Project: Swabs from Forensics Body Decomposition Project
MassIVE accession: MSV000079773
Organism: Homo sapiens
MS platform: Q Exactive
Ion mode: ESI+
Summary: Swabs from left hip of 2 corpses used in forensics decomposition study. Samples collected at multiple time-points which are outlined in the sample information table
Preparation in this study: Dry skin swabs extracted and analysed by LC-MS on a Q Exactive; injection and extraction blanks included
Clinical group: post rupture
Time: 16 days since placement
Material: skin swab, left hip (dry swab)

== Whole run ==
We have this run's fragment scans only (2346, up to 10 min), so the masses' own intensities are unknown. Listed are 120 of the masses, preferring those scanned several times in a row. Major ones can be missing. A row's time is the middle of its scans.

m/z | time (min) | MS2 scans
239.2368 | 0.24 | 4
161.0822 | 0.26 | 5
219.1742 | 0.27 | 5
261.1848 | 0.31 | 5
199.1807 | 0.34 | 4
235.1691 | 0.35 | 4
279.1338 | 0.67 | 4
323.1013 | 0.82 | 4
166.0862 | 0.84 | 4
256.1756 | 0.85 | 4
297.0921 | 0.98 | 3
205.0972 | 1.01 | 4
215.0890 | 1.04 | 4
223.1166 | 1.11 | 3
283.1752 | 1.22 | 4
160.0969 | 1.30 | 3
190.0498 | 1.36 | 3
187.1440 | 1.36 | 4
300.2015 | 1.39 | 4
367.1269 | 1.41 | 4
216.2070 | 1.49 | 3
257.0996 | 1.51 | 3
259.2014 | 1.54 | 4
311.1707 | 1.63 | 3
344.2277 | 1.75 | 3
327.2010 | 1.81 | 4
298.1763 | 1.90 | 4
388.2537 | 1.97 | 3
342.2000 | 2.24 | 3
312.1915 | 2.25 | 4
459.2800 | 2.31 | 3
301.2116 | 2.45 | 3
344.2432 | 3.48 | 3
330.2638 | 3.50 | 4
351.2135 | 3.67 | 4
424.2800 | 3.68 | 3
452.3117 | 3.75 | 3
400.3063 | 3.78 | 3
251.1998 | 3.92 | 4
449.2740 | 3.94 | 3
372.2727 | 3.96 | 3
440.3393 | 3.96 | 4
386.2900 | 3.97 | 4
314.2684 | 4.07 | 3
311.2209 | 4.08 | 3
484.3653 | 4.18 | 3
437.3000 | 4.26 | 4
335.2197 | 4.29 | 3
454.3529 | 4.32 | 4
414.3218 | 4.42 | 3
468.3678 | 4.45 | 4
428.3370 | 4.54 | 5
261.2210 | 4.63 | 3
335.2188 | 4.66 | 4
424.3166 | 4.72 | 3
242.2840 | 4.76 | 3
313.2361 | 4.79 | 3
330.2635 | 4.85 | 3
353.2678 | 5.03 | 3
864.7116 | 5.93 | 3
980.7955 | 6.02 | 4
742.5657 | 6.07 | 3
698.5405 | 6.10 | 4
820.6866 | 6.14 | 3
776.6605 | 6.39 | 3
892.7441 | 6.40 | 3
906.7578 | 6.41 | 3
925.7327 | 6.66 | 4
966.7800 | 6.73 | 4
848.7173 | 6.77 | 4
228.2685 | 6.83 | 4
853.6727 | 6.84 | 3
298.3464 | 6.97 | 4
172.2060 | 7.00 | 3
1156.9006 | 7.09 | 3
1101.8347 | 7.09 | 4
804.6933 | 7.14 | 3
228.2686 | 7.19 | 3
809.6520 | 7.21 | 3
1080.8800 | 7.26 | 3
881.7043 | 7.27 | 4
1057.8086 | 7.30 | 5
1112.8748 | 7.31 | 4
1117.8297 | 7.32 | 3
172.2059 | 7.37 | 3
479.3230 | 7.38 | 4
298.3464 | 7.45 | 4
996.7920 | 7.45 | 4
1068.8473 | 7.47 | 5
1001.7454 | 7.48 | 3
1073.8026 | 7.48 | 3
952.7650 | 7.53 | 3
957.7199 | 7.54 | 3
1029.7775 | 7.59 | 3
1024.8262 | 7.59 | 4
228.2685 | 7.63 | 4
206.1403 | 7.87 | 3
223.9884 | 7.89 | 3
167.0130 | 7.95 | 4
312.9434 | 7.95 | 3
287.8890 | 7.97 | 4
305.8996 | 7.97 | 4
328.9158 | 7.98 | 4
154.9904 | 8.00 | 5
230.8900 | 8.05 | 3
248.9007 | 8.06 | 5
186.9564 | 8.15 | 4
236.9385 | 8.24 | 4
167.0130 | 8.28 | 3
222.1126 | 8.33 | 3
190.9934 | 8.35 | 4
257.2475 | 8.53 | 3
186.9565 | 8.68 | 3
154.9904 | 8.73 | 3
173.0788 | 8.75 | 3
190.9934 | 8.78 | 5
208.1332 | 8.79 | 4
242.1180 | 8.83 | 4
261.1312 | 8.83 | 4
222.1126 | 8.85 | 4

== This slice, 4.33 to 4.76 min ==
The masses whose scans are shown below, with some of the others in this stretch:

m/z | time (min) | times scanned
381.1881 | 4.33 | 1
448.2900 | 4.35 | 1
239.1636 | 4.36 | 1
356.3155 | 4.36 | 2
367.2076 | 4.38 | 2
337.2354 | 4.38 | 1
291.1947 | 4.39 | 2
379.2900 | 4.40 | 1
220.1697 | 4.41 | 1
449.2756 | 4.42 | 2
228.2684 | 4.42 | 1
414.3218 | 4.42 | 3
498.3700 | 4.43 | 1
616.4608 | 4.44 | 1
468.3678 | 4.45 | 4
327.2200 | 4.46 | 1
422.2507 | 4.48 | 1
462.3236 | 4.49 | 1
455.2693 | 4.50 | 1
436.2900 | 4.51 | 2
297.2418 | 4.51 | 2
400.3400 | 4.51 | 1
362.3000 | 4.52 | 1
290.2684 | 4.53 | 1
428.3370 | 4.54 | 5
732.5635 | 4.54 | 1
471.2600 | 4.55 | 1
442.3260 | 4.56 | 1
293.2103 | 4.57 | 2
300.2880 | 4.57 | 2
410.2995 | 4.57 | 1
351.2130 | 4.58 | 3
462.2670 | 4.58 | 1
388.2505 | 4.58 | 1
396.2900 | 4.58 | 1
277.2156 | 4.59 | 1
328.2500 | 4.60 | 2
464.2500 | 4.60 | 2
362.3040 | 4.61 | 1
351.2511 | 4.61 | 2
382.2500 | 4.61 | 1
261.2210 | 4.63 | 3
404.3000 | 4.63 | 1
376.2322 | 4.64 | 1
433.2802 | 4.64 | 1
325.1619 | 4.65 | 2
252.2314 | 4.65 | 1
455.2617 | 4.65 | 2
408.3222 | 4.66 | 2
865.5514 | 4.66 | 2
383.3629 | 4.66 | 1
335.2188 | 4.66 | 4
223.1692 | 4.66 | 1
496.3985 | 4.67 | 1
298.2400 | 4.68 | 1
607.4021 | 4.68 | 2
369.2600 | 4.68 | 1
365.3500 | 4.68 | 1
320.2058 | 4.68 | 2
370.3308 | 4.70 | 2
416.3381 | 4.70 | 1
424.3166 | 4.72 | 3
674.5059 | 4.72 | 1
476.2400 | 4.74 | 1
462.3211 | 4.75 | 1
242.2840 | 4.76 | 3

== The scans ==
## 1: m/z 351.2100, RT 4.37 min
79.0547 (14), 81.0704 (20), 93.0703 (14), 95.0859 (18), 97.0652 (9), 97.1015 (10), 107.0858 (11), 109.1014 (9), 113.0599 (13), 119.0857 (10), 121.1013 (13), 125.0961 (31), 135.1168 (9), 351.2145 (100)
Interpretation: Formula candidates: C19H31N2O2S+ 0.53. If right, neutral C19H30N2O2S, [M+H]+. If C19H31N2O2S+: assigned ions: 135.1168 C10H15+, 125.0961 C8H13O+, 121.1013 C9H13+, 119.0857 C9H11+, 113.0599 C6H9O2+, 109.1014 C8H13+, 107.0858 C8H11+, 97.1015 C7H13+, 97.0652 C6H9O+, 95.0859 C7H11+, 93.0703 C7H9+, 81.0704 C6H9+, 79.0547 C6H7+.

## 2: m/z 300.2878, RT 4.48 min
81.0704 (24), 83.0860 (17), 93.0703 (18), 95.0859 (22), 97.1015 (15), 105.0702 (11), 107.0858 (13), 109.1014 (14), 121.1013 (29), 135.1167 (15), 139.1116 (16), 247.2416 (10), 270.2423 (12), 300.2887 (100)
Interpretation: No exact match. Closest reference: FA 18:1 ([M+H]+ 283.2632), shifted by +17.0265 (+H3N). That gives C18H38NO2+. The link is tentative.
Fragment ions:
  81.0704 = C6H9+
  83.0860 = C6H11+
  93.0703 = C7H9+
  95.0859 = C7H11+
  97.1015 = C7H13+
  107.0858 = C8H11+
  109.1014 = C8H13+
  121.1013 = C9H13+
  135.1167 = C10H15+
  139.1116 = C9H15O+
  247.2416 = C18H31+ (loss of 2 H2O + NH3)
  300.2887 = C18H38NO2+ precursor

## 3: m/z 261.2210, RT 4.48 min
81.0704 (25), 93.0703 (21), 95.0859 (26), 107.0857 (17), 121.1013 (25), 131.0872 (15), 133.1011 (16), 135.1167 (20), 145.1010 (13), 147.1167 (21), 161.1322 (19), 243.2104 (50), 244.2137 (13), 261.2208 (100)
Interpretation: Formula only (level 4): ion C18H29O+; adduct uncertain.
Fragment ions:
  81.0704 = C6H9+ (loss of C12H20O)
  93.0703 = C7H9+ (loss of C11H20O)
  95.0859 = C7H11+ (loss of C11H18O)
  107.0857 = C8H11+ (loss of C10H18O)
  121.1013 = C9H13+ (loss of C9H16O)
  133.1011 = C10H13+ (loss of C8H16O)
  135.1167 = C10H15+ (loss of C8H14O)
  145.1010 = C11H13+ (loss of C7H16O)
  147.1167 = C11H15+ (loss of C7H14O)
  161.1322 = C12H17+ (loss of C6H12O)
  243.2104 = C18H27+ (loss of H2O)
  261.2208 = C18H29O+ precursor

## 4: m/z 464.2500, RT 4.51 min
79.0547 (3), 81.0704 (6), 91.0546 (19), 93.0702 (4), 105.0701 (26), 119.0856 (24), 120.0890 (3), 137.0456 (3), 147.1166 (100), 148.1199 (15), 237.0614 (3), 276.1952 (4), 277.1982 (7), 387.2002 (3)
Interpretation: C21H38NO10+; most likely C21H34O10 as [M+NH4]+. No structure assigned. Confidence 0.93. Likely class: Carboxylic acids and derivatives.
Fragment ions:
  81.0704 = C6H9+
  91.0546 = C7H7+
  93.0702 = C7H9+
  105.0701 = C8H9+
  119.0856 = C9H11+
  147.1166 = C11H15+

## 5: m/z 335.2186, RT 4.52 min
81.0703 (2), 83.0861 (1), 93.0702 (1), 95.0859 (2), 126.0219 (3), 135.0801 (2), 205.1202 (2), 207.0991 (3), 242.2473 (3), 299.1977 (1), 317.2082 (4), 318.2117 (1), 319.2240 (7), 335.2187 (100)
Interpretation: Mass differences fit H2O to 317.2082, 2 H2O to 299.1977. Small ions: 95.0859 C7H11+, 93.0702 C7H9+, 83.0861 C6H11+, 81.0703 C6H9+.

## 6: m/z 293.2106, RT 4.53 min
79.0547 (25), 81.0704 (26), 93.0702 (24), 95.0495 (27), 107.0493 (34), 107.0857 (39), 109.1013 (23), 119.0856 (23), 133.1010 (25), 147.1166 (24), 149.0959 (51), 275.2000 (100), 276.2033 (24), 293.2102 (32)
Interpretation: The ion is C18H29O3+. Confidence 1.00. Likely class: Fatty Acyls.
Fragment ions:
  79.0547 = C6H7+
  81.0704 = C6H9+
  93.0702 = C7H9+
  95.0495 = C6H7O+ (loss of C12H22O2)
  107.0493 = C7H7O+ (loss of C11H22O2)
  107.0857 = C8H11+ (loss of C10H18O3)
  109.1013 = C8H13+ (loss of C10H16O3)
  119.0856 = C9H11+ (loss of C9H18O3)
  133.1010 = C10H13+ (loss of C8H16O3)
  147.1166 = C11H15+ (loss of C7H14O3)
  149.0959 = C10H13O+ (loss of C8H16O2)
  275.2000 = C18H27O2+ (loss of H2O)
  293.2102 = C18H29O3+ precursor

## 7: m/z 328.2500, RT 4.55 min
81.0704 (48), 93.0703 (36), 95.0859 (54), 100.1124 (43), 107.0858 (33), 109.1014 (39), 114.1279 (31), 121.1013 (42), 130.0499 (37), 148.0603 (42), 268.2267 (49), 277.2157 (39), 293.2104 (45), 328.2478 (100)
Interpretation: The ion is C18H34NO4+. Confidence 1.00.
Fragment ions:
  81.0704 = C6H9+
  93.0703 = C7H9+
  95.0859 = C7H11+
  100.1124 = C6H14N+
  107.0858 = C8H11+
  109.1014 = C8H13+
  114.1279 = C7H16N+
  121.1013 = C9H13+
  130.0499 = C5H8NO3+ (loss of C13H26O)
  148.0603 = C5H10NO4+ (loss of C13H24)
  268.2267 = C16H30NO2+ (loss of C2H4O2)
  293.2104 = C18H29O3+ (loss of H2O + NH3)
  328.2478 = C18H34NO4+ precursor

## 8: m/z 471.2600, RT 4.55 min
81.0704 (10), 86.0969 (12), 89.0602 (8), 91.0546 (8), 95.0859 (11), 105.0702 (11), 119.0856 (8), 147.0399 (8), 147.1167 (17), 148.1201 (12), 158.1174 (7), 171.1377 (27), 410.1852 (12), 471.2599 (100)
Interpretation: Small ions: 147.1167 C11H15+, 119.0856 C9H11+, 105.0702 C8H9+, 95.0859 C7H11+, 91.0546 C7H7+, 89.0602 C4H9O2+, 86.0969 C5H12N+, 81.0704 C6H9+. Often a marker: 91.0546 (benzyl or tropylium), 89.0602 (polyethylene glycol unit), 86.0969 (leucine or isoleucine immonium); isomers are possible. Formula candidates: C25H35N4O5+ 0.13.

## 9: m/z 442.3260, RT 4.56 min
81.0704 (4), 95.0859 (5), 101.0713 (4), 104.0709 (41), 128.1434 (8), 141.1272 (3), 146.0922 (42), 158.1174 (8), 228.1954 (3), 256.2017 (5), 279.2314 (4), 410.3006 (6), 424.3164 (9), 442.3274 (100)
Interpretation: Mass differences fit H2O to 424.3164, CH4O to 410.3006. Formula candidates: C23H44N3O5+ 0.78. If right, neutral C23H43N3O5, [M+H]+. If C23H44N3O5+: fragment formulas: 424.3164 C23H42N3O4+, 410.3006 C22H40N3O4+, 279.2314 C18H31O2+, 256.2017 C13H26N3O2+, 228.1954 C13H26NO2+, 158.1174 C8H16NO2+, 146.0922 C5H12N3O2+, 141.1272 C9H17O+, 128.1434 C8H18N+, 104.0709 C4H10NO2+, 101.0713 C4H9N2O+, 95.0859 C7H11+, 81.0704 C6H9+.

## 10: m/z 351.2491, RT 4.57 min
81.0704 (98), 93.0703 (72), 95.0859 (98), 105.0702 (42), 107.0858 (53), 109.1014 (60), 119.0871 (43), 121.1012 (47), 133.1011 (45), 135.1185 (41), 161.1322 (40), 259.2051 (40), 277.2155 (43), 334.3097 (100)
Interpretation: Small ions: 133.1011 C10H13+, 121.1012 C9H13+, 109.1014 C8H13+, 107.0858 C8H11+, 105.0702 C8H9+, 95.0859 C7H11+, 93.0703 C7H9+, 81.0704 C6H9+.

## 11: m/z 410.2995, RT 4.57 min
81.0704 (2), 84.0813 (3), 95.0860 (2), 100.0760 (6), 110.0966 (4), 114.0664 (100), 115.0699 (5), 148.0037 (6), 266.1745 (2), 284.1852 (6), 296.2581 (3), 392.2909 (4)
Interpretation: Formula candidates: C22H40N3O4+ 0.82. If right, neutral C22H39N3O4, [M+H]+. If C22H40N3O4+: fragments: 284.1852 C15H26NO4+, 114.0664 C4H8N3O+, 110.0966 C7H12N+, 100.0760 C5H10NO+.

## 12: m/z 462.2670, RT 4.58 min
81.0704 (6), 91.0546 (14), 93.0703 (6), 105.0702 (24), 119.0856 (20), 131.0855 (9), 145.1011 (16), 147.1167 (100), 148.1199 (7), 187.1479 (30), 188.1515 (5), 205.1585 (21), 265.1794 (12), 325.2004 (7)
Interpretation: C22H40NO9+; most likely C22H36O9 as [M+NH4]+. No structure assigned. Confidence 0.98.
Fragment ions:
  81.0704 = C6H9+
  91.0546 = C7H7+
  93.0703 = C7H9+
  105.0702 = C8H9+
  119.0856 = C9H11+
  131.0855 = C10H11+
  145.1011 = C11H13+
  147.1167 = C11H15+
  187.1479 = C14H19+
  205.1585 = C14H21O+
  265.1794 = C16H25O3+ (loss of C6H15NO6)
  325.2004 = C18H29O5+ (loss of C4H11NO4)

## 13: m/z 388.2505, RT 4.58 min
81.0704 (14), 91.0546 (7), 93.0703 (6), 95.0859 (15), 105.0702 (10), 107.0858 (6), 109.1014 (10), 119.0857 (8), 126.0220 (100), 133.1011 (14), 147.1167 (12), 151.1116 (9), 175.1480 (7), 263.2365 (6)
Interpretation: [M+H]+ of FA 18:2 amide of taurine, C20H37NO4S; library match, given at the level the spectrum supports. Double-bond position and branching are not determined. Class: N-acyl amide.
Fragment ions:
  81.0704 = C6H9+
  91.0546 = C7H7+
  93.0703 = C7H9+
  95.0859 = C7H11+
  105.0702 = C8H9+
  107.0858 = C8H11+
  109.1014 = C8H13+
  119.0857 = C9H11+
  126.0220 = C2H8NO3S+
  133.1011 = C10H13+
  147.1167 = C11H15+
  175.1480 = C13H19+
  263.2365 = C18H31O+ (loss of C2H7NO3S)

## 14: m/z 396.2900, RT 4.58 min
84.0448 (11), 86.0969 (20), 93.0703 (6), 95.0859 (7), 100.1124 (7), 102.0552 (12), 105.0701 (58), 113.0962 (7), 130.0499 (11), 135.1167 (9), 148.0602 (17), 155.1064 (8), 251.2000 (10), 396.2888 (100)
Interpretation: Formula candidates: C26H38NO2+ 0.50. If C26H38NO2+: assigned product ions: 251.2000 C16H27O2+, 155.1064 C9H15O2+, 135.1167 C10H15+, 113.0962 C7H13O+, 105.0701 C8H9+, 102.0552 C4H8NO2+, 100.1124 C6H14N+, 95.0859 C7H11+, 93.0703 C7H9+, 86.0969 C5H12N+, 84.0448 C4H6NO+.

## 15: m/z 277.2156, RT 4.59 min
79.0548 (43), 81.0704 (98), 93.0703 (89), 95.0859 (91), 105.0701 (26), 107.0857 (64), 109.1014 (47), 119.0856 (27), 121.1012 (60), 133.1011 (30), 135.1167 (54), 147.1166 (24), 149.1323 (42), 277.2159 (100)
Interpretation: The ion is C18H29O2+. Confidence 1.00.
Fragment ions:
  79.0548 = C6H7+ (loss of C12H22O2)
  81.0704 = C6H9+ (loss of C12H20O2)
  93.0703 = C7H9+ (loss of C11H20O2)
  95.0859 = C7H11+ (loss of C11H18O2)
  105.0701 = C8H9+ (loss of C10H20O2)
  107.0857 = C8H11+ (loss of C10H18O2)
  109.1014 = C8H13+ (loss of C10H16O2)
  119.0856 = C9H11+ (loss of C9H18O2)
  121.1012 = C9H13+ (loss of C9H16O2)
  133.1011 = C10H13+ (loss of C8H16O2)
  135.1167 = C10H15+ (loss of C8H14O2)
  147.1166 = C11H15+ (loss of C7H14O2)
  149.1323 = C11H17+ (loss of C7H12O2)
  277.2159 = C18H29O2+ precursor

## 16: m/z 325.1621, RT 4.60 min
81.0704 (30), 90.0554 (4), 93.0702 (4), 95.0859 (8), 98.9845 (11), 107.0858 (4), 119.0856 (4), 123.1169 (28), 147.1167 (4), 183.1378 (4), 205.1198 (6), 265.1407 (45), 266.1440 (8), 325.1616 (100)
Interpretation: C15H26NaO6+; most likely C15H26O6 as [M+Na]+. No structure assigned. Confidence 0.94.
Fragment ions:
  81.0704 = C6H9+
  93.0702 = C7H9+
  95.0859 = C7H11+
  107.0858 = C8H11+
  119.0856 = C9H11+
  123.1169 = C9H15+
  147.1167 = C11H15+
  183.1378 = C11H19O2+ (loss of C4H7NaO4)
  205.1198 = C11H18NaO2+ (loss of C4H8O4)
  265.1407 = C13H22NaO4+ (loss of C2H4O2)
  325.1616 = C15H26NaO6+ precursor
Possible structures for C15H26O6 [M+Na]+ (probability):
  (3,6-diacetyloxy-2,4-dimethylheptyl) acetate, CC(=O)OCC(C)C(OC(C)=O)C(C)CC(C)OC(C)=O (0.05)
  [(3R,4S,6R)-4,6-diacetyloxy-7-methyloctan-3-yl] acetate, CCC(OC(C)=O)C(CC(OC(C)=O)C(C)C)OC(C)=O (0.04)
  CCCCCC(OC(C)=O)C(CCOC(C)=O)OC(C)=O (in silico) (0.03)
  none of these (0.88)

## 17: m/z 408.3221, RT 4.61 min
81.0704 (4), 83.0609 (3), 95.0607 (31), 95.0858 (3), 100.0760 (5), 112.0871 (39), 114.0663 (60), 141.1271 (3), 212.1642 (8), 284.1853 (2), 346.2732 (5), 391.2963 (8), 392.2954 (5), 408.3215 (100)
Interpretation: C23H42N3O3+; most likely C23H41N3O3 as [M+H]+. No structure assigned. Confidence 0.81.
Fragment ions:
  81.0704 = C6H9+
  83.0609 = C4H7N2+
  95.0607 = C5H7N2+
  95.0858 = C7H11+
  100.0760 = C5H10NO+
  112.0871 = C5H10N3+
  114.0663 = C4H8N3O+
  141.1271 = C9H17O+
  212.1642 = C12H22NO2+ (loss of C11H20N2O)
  346.2732 = C22H36NO2+ (loss of CH6N2O)
  391.2963 = C23H39N2O3+ (loss of NH3)
  408.3215 = C23H42N3O3+ precursor
Possible structures for C23H41N3O3 [M+H]+ (probability):
  CCCCCCCCCCCCCCCCC(=O)NC(Cc1ncc[nH]1)C(=O)O (0.17)
  2-(heptadecanoylamino)-3-(1H-imidazol-5-yl)propanoic acid, CCCCCCCCCCCCCCCCC(=O)NC(Cc1cnc[nH]1)C(=O)O (in silico) (0.06)
  none of these (0.77)

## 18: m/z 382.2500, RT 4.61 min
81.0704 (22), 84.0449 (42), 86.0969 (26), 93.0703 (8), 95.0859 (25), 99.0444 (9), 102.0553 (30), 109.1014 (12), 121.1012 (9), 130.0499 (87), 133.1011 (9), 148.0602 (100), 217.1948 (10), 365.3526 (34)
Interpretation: Small ions: 133.1011 C10H13+, 130.0499 C5H8NO3+, 121.1012 C9H13+, 109.1014 C8H13+, 102.0553 C4H8NO2+, 99.0444 C5H7O2+, 95.0859 C7H11+, 93.0703 C7H9+, 86.0969 C5H12N+, 84.0449 C4H6NO+, 81.0704 C6H9+. Often a marker: 86.0969 (leucine or isoleucine immonium), 84.0449 (glutamate or glutamine fragment); isomers are possible.

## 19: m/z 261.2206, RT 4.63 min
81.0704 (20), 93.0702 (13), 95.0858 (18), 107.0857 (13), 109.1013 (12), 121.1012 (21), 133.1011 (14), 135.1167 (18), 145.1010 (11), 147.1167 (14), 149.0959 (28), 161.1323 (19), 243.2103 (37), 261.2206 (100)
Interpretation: Formula only (level 4): ion C18H29O+; adduct uncertain.
Fragment ions:
  81.0704 = C6H9+ (loss of C12H20O)
  93.0702 = C7H9+ (loss of C11H20O)
  95.0858 = C7H11+ (loss of C11H18O)
  107.0857 = C8H11+ (loss of C10H18O)
  109.1013 = C8H13+ (loss of C10H16O)
  121.1012 = C9H13+ (loss of C9H16O)
  133.1011 = C10H13+ (loss of C8H16O)
  135.1167 = C10H15+ (loss of C8H14O)
  145.1010 = C11H13+ (loss of C7H16O)
  147.1167 = C11H15+ (loss of C7H14O)
  149.0959 = C10H13O+ (loss of C8H16)
  161.1323 = C12H17+ (loss of C6H12O)
  243.2103 = C18H27+ (loss of H2O)
  261.2206 = C18H29O+ precursor

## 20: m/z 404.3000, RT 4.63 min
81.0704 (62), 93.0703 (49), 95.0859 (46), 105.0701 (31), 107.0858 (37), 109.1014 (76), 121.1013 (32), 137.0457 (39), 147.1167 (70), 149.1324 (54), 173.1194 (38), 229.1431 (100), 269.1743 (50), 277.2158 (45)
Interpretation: Tentative composition C21H42NO6+. A better scan would help confirm this. Confidence 0.83.
Fragment ions:
  81.0704 = C6H9+
  93.0703 = C7H9+
  95.0859 = C7H11+
  105.0701 = C8H9+
  107.0858 = C8H11+
  109.1014 = C8H13+
  121.1013 = C9H13+
  147.1167 = C11H15+
  149.1324 = C11H17+
  173.1194 = C12H15N+•
  229.1431 = C12H21O4+ (loss of C9H21NO2)
  277.2158 = C18H29O2+

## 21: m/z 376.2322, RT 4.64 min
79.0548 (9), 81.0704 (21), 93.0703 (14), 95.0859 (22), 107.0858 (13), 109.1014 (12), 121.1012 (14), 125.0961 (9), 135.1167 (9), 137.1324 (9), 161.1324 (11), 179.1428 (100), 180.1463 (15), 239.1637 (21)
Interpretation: C18H34NO7+; most likely C18H30O7 as [M+NH4]+. No structure assigned. Confidence 0.95.
Fragment ions:
  79.0548 = C6H7+
  81.0704 = C6H9+
  93.0703 = C7H9+
  95.0859 = C7H11+
  107.0858 = C8H11+
  109.1014 = C8H13+
  121.1012 = C9H13+
  125.0961 = C8H13O+
  135.1167 = C10H15+
  137.1324 = C10H17+
  161.1324 = C12H17+
  179.1428 = C12H19O+ (loss of C6H15NO6)
  239.1637 = C14H23O3+ (loss of C4H11NO4)

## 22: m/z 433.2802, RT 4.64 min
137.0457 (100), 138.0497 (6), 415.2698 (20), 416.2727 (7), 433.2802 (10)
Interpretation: Tentative composition C23H37N4O4+. Confidence 0.61.
Fragment ions:
  137.0457 = C5H5N4O+
  415.2698 = C23H35N4O3+ (loss of H2O)
  433.2802 = C23H37N4O4+ precursor

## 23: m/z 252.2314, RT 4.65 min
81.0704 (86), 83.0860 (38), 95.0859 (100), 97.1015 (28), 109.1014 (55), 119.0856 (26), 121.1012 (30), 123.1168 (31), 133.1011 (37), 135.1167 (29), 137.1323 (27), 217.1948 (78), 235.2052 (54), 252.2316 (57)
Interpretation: A weak lead: FA 16:2 amide, C16H29NO, [M+H]+. Confidence 0.53.
Fragment ions:
  81.0704 = C6H9+ (loss of C10H21NO)
  83.0860 = C6H11+ (loss of C10H19NO)
  95.0859 = C7H11+ (loss of C9H19NO)
  97.1015 = C7H13+ (loss of C9H17NO)
  109.1014 = C8H13+ (loss of C8H17NO)
  119.0856 = C9H11+
  121.1012 = C9H13+ (loss of C7H17NO)
  123.1168 = C9H15+ (loss of C7H15NO)
  133.1011 = C10H13+
  135.1167 = C10H15+ (loss of C6H15NO)
  137.1323 = C10H17+ (loss of C6H13NO)
  217.1948 = C16H25+ (loss of H2O + NH3)
  235.2052 = C16H27O+ (loss of NH3)
  252.2316 = C16H30NO+ precursor

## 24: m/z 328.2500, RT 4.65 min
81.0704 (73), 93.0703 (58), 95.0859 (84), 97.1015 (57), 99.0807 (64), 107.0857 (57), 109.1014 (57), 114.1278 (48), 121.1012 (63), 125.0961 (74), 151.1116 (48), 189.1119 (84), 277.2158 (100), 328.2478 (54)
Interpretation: The ion is C18H34NO4+. Confidence 0.92.
Fragment ions:
  81.0704 = C6H9+
  93.0703 = C7H9+
  95.0859 = C7H11+
  97.1015 = C7H13+
  99.0807 = C6H11O+
  107.0857 = C8H11+
  109.1014 = C8H13+
  121.1012 = C9H13+
  125.0961 = C8H13O+
  151.1116 = C10H15O+ (loss of C8H19NO3)
  189.1119 = C9H17O4+ (loss of C9H17N)
  328.2478 = C18H34NO4+ precursor

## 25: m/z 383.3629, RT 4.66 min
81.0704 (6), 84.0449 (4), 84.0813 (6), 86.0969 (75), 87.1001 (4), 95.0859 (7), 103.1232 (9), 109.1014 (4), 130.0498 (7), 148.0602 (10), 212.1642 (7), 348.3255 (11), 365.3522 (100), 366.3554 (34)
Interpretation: C23H47N2O2+; most likely C23H46N2O2 as [M+H]+. No structure assigned. Confidence 0.96. Likely class: Fatty Acyls.
Fragment ions:
  81.0704 = C6H9+
  84.0813 = C5H10N+
  86.0969 = C5H12N+
  95.0859 = C7H11+
  103.1232 = C5H15N2+
  212.1642 = C12H22NO2+ (loss of C11H25N)
  348.3255 = C23H42NO+ (loss of H2O + NH3)
  365.3522 = C23H45N2O+ (loss of H2O)

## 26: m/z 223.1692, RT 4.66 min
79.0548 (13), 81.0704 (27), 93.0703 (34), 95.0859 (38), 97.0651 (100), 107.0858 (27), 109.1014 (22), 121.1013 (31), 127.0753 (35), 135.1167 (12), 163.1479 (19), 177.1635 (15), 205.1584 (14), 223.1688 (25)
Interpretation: The ion is C14H23O2+. Confidence 1.00.
Fragment ions:
  79.0548 = C6H7+ (loss of C8H16O2)
  81.0704 = C6H9+ (loss of C8H14O2)
  93.0703 = C7H9+ (loss of C7H14O2)
  95.0859 = C7H11+ (loss of C7H12O2)
  97.0651 = C6H9O+ (loss of C8H14O)
  107.0858 = C8H11+ (loss of C6H12O2)
  109.1014 = C8H13+ (loss of C6H10O2)
  121.1013 = C9H13+ (loss of C5H10O2)
  127.0753 = C7H11O2+ (loss of C7H12)
  135.1167 = C10H15+ (loss of C4H8O2)
  163.1479 = C12H19+ (loss of C2H4O2)
  177.1635 = C13H21+ (loss of CH2O2)
  205.1584 = C14H21O+ (loss of H2O)
  223.1688 = C14H23O2+ precursor

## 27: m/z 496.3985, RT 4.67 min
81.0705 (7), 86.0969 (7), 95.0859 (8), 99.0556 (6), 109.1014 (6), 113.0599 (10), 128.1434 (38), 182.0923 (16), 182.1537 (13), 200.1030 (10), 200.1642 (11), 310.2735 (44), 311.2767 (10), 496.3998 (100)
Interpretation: Tentative composition C29H54NO5+. Confidence 0.63.
Fragment ions:
  81.0705 = C6H9+
  86.0969 = C5H12N+
  95.0859 = C7H11+
  109.1014 = C8H13+
  113.0599 = C6H9O2+
  128.1434 = C8H18N+
  182.1537 = C11H20NO+
  200.1642 = C11H22NO2+
  310.2735 = C19H36NO2+ (loss of C10H18O3)
  496.3998 = C29H54NO5+ precursor

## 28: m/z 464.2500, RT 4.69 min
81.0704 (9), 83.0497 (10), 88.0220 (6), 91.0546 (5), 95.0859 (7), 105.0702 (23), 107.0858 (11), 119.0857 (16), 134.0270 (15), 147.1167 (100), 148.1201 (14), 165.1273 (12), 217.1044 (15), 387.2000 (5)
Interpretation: [M+NH4]+ of C21H34O10; a weak lead is CC(=CCC(COC1OC(CO)C(O)C(O)C1O)C(C)C(=O)O)CC1CC(C)C(=O)O1 or something close to it. Confidence 0.51.
Fragment ions:
  81.0704 = C6H9+
  83.0497 = C5H7O+
  91.0546 = C7H7+
  95.0859 = C7H11+
  105.0702 = C8H9+
  107.0858 = C8H11+
  119.0857 = C9H11+
  147.1167 = C11H15+
  165.1273 = C11H17O+
  387.2000 = C19H31O8+ (loss of C2H7NO2)

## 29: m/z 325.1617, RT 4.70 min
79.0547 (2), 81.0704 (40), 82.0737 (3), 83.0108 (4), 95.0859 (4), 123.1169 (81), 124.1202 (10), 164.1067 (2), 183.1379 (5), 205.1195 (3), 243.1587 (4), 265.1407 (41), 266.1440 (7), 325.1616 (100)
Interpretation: C15H26NaO6+; most likely C15H26O6 as [M+Na]+. No structure assigned. Confidence 0.98. Likely class: Carboxylic acids and derivatives.
Fragment ions:
  81.0704 = C6H9+
  83.0108 = C2H4NaO2+
  95.0859 = C7H11+
  123.1169 = C9H15+
  183.1379 = C11H19O2+ (loss of C4H7NaO4)
  243.1587 = C13H23O4+ (loss of C2H3NaO2)
  265.1407 = C13H22NaO4+ (loss of C2H4O2)
  325.1616 = C15H26NaO6+ precursor
Possible structures for C15H26O6 [M+Na]+ (probability):
  (3,6-diacetyloxy-2,4-dimethylheptyl) acetate, CC(=O)OCC(C)C(OC(C)=O)C(C)CC(C)OC(C)=O (0.05)
  [(3R,4S,6R)-4,6-diacetyloxy-7-methyloctan-3-yl] acetate, CCC(OC(C)=O)C(CC(OC(C)=O)C(C)C)OC(C)=O (0.04)
  CCCCCC(OC(C)=O)C(CCOC(C)=O)OC(C)=O (in silico) (0.03)
  none of these (0.88)

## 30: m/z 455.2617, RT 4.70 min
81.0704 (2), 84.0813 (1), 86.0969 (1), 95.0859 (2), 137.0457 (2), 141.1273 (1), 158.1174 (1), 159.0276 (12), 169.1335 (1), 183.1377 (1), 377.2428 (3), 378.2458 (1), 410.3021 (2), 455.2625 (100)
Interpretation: Small ions: 95.0859 C7H11+, 86.0969 C5H12N+, 84.0813 C5H10N+, 81.0704 C6H9+.

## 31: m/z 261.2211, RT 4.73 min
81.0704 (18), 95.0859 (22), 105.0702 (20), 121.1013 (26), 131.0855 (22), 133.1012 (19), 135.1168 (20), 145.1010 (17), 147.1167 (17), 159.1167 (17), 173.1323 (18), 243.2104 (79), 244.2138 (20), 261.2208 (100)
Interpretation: The ion is C18H29O+. Confidence 1.00.
Fragment ions:
  81.0704 = C6H9+ (loss of C12H20O)
  95.0859 = C7H11+ (loss of C11H18O)
  105.0702 = C8H9+ (loss of C10H20O)
  121.1013 = C9H13+ (loss of C9H16O)
  131.0855 = C10H11+ (loss of C8H18O)
  133.1012 = C10H13+ (loss of C8H16O)
  135.1168 = C10H15+ (loss of C8H14O)
  145.1010 = C11H13+ (loss of C7H16O)
  147.1167 = C11H15+ (loss of C7H14O)
  159.1167 = C12H15+ (loss of C6H14O)
  173.1323 = C13H17+ (loss of C5H12O)
  243.2104 = C18H27+ (loss of H2O)
  261.2208 = C18H29O+ precursor

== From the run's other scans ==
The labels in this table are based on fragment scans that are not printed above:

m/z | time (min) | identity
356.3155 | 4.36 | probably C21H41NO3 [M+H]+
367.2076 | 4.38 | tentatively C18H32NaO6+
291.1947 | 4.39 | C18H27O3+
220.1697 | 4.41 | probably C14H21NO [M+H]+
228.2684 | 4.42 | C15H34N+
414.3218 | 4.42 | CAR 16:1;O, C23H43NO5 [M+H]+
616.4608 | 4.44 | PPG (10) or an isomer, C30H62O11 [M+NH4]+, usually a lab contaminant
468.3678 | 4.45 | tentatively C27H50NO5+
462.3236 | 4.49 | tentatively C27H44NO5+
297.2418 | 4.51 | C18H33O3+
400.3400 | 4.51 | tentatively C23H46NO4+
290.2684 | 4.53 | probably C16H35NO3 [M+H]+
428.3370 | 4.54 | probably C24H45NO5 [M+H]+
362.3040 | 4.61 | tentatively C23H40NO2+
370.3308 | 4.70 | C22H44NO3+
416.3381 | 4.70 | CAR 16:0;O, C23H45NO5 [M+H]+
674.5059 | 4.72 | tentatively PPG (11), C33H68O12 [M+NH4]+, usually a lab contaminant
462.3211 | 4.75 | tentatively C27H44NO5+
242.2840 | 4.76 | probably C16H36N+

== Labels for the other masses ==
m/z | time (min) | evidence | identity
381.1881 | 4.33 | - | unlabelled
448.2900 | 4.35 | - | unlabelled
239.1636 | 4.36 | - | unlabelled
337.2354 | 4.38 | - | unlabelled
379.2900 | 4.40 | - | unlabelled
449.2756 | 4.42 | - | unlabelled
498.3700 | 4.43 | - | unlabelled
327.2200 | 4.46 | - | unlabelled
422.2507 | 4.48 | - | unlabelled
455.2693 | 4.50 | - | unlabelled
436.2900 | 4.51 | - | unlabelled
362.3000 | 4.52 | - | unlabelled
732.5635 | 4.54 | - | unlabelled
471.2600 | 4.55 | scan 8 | unlabelled
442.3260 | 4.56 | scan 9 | unlabelled
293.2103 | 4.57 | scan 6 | C18H29O3+
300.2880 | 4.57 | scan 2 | C18H38NO2+
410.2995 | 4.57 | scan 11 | unlabelled
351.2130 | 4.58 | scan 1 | unlabelled
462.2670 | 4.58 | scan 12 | probably C22H36O9 [M+NH4]+
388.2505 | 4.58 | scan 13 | putatively FA 18:2 amide of taurine, C20H37NO4S [M+H]+
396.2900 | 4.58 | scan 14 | unlabelled
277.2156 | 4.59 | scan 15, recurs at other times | C18H29O2+ (perhaps background, or a peak's tail)
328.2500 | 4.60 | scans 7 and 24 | C18H34NO4+
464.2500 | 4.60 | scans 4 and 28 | tentatively CC(=CCC(COC1OC(CO)C(O)C(O)C1O)C(C)C(=O)O)CC1CC(C)C(=O)O1 or an isomer, C21H34O10 [M+NH4]+
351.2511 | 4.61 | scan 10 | unlabelled
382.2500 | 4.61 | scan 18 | unlabelled
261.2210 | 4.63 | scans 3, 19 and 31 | C18H29O+
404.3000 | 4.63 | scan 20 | tentatively C21H42NO6+
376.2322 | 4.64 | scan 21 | probably C18H30O7 [M+NH4]+
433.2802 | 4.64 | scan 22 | tentatively C23H37N4O4+
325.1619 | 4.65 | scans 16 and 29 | probably C15H26O6 [M+Na]+
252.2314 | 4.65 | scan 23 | tentatively FA 16:2 amide, C16H29NO [M+H]+
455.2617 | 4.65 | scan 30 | unlabelled
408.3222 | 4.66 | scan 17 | probably C23H41N3O3 [M+H]+
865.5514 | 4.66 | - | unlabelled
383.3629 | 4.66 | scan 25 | probably C23H46N2O2 [M+H]+
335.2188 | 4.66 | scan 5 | unlabelled
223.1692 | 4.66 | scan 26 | C14H23O2+
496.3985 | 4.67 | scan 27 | tentatively C29H54NO5+
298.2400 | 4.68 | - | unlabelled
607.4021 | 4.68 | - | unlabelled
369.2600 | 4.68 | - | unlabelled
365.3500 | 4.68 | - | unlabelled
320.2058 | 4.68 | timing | probably [M+NH4]+ of the molecule that gives 325.1619 (C15H26O6)
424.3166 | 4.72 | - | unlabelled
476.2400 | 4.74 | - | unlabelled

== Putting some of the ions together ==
- At 4.65 min, 2 masses probably come from one molecule, C15H26O6: 325.1619 [M+Na]+ and 320.2058 [M+NH4]+.